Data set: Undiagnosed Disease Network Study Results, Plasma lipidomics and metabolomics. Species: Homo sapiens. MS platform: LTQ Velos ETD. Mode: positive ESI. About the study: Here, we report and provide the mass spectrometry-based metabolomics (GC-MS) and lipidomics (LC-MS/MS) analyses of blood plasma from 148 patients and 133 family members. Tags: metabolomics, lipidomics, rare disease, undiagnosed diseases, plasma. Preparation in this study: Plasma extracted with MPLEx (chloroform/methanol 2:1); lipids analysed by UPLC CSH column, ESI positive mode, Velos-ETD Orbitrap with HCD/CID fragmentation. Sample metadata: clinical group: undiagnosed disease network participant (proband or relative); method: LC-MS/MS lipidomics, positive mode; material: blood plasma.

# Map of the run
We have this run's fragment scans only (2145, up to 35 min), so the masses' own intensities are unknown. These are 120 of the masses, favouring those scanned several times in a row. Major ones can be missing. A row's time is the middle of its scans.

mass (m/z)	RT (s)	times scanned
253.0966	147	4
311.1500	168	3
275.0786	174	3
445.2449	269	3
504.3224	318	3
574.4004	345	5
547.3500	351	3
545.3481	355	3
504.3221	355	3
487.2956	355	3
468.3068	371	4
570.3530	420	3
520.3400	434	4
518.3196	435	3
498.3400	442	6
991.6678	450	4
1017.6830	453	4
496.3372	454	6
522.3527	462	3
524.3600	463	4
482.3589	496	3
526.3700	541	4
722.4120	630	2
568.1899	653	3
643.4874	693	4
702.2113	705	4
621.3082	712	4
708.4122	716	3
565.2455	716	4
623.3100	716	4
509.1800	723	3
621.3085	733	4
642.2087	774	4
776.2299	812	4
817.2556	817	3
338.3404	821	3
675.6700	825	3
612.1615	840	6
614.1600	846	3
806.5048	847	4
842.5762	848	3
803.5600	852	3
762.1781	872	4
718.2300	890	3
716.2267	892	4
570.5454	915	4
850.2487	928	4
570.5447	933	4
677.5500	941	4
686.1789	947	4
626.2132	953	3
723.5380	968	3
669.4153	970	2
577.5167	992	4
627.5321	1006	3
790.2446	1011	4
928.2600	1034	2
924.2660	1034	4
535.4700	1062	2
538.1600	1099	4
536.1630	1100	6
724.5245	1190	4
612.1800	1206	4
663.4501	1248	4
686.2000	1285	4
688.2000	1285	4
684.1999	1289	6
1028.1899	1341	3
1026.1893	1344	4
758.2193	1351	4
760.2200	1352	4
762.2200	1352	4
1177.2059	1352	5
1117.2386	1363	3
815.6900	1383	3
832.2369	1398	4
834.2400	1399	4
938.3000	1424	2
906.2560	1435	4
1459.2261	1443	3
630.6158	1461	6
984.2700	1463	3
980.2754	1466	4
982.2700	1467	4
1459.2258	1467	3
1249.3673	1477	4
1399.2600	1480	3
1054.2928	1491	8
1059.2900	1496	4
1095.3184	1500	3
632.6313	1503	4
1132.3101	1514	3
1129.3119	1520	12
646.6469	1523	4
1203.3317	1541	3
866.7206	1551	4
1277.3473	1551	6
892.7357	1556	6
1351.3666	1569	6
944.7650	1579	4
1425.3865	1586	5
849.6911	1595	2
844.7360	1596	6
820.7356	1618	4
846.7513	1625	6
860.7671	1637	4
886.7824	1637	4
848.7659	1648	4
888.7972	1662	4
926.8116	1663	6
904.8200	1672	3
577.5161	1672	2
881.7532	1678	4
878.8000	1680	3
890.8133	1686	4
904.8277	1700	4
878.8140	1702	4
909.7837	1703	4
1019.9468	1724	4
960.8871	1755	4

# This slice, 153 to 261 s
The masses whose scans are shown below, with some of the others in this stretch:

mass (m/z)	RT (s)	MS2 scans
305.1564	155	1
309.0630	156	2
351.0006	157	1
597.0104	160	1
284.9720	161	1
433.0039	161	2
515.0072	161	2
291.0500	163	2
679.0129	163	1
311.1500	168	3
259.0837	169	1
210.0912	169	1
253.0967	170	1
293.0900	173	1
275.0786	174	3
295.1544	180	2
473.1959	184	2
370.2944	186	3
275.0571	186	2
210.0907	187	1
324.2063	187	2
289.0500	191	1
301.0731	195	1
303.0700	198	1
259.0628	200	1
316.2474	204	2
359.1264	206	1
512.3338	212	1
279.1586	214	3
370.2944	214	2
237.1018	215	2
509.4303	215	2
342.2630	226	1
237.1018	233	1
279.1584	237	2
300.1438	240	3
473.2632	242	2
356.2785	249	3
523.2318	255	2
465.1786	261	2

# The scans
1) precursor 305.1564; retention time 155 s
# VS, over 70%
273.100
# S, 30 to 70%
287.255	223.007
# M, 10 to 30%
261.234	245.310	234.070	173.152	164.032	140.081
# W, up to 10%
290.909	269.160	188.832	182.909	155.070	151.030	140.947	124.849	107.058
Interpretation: Composition C12H26NaO7+; not identified further. Another ion of the same compound would help confirm this. Much of the strong signal is not assigned to this ion.

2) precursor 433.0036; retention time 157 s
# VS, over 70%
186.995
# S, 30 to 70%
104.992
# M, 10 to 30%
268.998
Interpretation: Probably not a sample metabolite as such: salt cluster ion, C10H15O10Na6+.

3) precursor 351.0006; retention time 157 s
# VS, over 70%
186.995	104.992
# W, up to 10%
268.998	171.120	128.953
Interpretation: Probably not a sample metabolite as such: salt cluster ion, C8H12O8Na5+.

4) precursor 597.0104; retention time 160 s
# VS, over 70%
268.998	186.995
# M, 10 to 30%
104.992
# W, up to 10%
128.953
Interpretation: Probably not a sample metabolite as such: salt cluster ion, C14H21O14Na8+.

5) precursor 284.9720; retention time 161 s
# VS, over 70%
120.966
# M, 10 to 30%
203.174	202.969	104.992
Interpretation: Likely inorganic or metal-containing ion.

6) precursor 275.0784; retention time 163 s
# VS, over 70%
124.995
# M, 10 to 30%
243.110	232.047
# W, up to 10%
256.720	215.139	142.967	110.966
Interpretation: Ion formula probably C15H12N2NaO2+. Another ion of the same compound would help confirm this. Much of the strong signal is not assigned to this ion.

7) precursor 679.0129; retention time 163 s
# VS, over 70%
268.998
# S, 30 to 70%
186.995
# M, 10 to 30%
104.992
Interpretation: Formula candidates: C25H15N2O21+, score 0.08.

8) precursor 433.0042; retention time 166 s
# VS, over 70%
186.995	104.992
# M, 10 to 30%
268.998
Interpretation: Probably not a sample metabolite as such: salt cluster ion, C10H15O10Na6+.

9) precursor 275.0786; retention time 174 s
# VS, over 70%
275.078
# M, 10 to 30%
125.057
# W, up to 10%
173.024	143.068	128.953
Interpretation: Ion formula probably C15H12N2NaO2+. Another ion of the same compound would help confirm this.

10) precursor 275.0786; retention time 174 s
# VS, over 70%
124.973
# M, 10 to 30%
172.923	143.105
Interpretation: Ion formula probably C15H12N2NaO2+. Another ion of the same compound would help confirm this. Much of the strong signal is not assigned to this ion.

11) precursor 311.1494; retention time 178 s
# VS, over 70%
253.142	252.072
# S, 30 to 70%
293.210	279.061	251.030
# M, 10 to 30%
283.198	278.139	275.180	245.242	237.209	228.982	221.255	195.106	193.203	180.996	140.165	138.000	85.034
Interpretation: No annotation.

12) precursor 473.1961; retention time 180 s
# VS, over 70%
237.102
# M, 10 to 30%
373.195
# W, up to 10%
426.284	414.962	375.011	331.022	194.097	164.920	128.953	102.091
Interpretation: Possibly a dimer of the ion at 237.102. Formula candidates: C17H33N2O13+, score 0.14.

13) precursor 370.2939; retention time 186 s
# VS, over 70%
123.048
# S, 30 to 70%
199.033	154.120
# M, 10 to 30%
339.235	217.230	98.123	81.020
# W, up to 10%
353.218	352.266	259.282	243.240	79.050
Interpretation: Ion formula probably C21H40NO4+. Much of the strong signal is not assigned to this ion.

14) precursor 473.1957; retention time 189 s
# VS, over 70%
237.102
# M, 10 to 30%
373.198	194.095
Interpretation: Ion formula probably C30H25N4O2+.
Fragment ions: m/z 237.102 C15H13N2O+; m/z 194.095 C14H12N+

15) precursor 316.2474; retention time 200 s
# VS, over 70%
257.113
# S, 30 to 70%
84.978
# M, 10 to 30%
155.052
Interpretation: Ion formula probably C17H34NO4+. A better scan would help confirm this. Much of the strong signal is not assigned to this ion.

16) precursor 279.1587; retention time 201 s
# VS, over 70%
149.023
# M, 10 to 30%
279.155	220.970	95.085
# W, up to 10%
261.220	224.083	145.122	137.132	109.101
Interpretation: Ion C16H23O4+, likely [M+H]+ of C16H22O4; structure open. Class: Benzene and substituted derivatives.
Fragment ions: m/z 279.155 C16H23O4+ (precursor); m/z 149.023 C8H5O3+ loss of C8H18O; m/z 145.122 C8H17O2+ loss of C8H6O2; m/z 137.132 C10H17+ loss of C6H6O4; m/z 95.085 C7H11+ loss of C9H12O4

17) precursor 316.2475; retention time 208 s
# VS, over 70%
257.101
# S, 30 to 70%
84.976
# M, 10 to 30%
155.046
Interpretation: Composition C17H34NO4+; not identified further. A better scan would help confirm this. Much of the strong signal is not assigned to this ion.

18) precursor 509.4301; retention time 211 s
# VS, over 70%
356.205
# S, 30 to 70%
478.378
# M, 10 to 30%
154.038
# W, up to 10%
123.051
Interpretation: Ion formula probably C30H57N2O4+. A better scan would help confirm this.

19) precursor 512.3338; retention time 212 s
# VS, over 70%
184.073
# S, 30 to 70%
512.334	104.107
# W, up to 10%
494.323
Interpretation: A weak lead: LPC 16:0;O, C24H50NO8P, [M+H]+.
Fragment ions: m/z 512.334 C24H51NO8P+ (precursor); m/z 494.323 C24H49NO7P+ loss of H2O; m/z 184.073 C5H15NO4P+; m/z 104.107 C5H14NO+

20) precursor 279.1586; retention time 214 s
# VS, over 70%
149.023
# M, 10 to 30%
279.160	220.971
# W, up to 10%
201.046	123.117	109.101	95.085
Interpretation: Ion C16H23O4+, likely [M+H]+ of C16H22O4; structure open. Class: Benzene and substituted derivatives.
Fragment ions: m/z 279.160 C16H23O4+ (precursor); m/z 149.023 C8H5O3+ loss of C8H18O; m/z 123.117 C9H15+ loss of C7H8O4; m/z 109.101 C8H13+ loss of C8H10O4; m/z 95.085 C7H11+ loss of C9H12O4

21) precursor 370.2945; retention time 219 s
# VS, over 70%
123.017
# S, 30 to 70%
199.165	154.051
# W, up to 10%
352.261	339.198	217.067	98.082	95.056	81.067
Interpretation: Ion formula probably C21H40NO4+. A better scan would help confirm this. Much of the strong signal is not assigned to this ion.

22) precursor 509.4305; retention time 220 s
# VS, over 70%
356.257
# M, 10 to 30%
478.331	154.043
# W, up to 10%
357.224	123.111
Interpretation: Ion formula probably C30H57N2O4+. A better scan would help confirm this. Much of the strong signal is not assigned to this ion.

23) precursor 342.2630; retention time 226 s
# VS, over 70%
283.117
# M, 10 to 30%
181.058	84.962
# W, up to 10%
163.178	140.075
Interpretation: Ion formula probably C19H36NO4+. A better scan would help confirm this. Much of the strong signal is not assigned to this ion.

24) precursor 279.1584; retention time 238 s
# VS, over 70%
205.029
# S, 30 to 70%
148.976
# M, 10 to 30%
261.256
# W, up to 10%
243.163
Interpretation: Ion formula probably C16H23O4+. A better scan would help confirm this. Much of the strong signal is not assigned to this ion.

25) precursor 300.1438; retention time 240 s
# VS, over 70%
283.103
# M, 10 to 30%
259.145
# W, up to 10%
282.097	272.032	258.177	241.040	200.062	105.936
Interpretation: Ion formula probably C14H22NO6+. Possibly formed in the source.

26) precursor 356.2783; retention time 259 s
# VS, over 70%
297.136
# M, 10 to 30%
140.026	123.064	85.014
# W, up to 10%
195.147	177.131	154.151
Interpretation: Ion formula probably C20H38NO4+. A better scan would help confirm this. Much of the strong signal is not assigned to this ion.

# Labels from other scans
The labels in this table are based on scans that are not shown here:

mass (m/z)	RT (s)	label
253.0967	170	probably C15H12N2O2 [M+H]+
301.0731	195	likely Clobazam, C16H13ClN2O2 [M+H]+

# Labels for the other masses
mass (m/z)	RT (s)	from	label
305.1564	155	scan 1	probably C12H26NaO7+ (the spectrum may be mixed)
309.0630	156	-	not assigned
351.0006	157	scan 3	probably a salt cluster ion
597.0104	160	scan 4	probably a salt cluster ion
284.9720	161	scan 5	probably an inorganic or metal-containing ion
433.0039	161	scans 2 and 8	probably a salt cluster ion
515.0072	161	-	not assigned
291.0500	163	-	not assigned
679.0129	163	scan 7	not assigned
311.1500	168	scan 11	not assigned
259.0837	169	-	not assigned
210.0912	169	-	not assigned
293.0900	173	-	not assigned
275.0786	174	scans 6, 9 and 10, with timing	probably [M+Na]+ of the molecule that gives 253.0967 (C15H12N2O2)
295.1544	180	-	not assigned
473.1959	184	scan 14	tentatively C30H25N4O2+
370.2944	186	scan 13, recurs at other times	tentatively C21H40NO4+ (the spectrum may be mixed) (perhaps background, or a peak's tail)
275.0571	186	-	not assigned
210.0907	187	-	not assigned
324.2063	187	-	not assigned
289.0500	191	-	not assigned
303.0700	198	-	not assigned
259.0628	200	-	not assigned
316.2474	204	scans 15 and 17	tentatively C17H34NO4+ (the spectrum may be mixed)
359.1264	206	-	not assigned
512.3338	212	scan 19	tentatively LPC 16:0;O, C24H50NO8P [M+H]+
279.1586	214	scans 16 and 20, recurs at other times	probably C16H22O4 [M+H]+ (perhaps background, or a peak's tail)
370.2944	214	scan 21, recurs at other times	tentatively C21H40NO4+ (the spectrum may be mixed) (perhaps background, or a peak's tail)
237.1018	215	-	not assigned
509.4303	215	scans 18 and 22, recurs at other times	tentatively C30H57N2O4+ (perhaps background, or a peak's tail)
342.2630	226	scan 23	tentatively C19H36NO4+ (the spectrum may be mixed)
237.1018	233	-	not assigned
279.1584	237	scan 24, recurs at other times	tentatively C16H23O4+ (the spectrum may be mixed) (perhaps background, or a peak's tail)
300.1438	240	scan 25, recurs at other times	tentatively C14H22NO6+ (perhaps background, or a peak's tail)
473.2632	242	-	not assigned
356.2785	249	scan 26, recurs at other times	tentatively C20H38NO4+ (the spectrum may be mixed) (perhaps background, or a peak's tail)
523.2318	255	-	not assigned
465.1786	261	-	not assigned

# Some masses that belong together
- At 170 s, 2 masses probably come from one molecule, C15H12N2O2: 253.0967 [M+H]+ and 275.0786 [M+Na]+.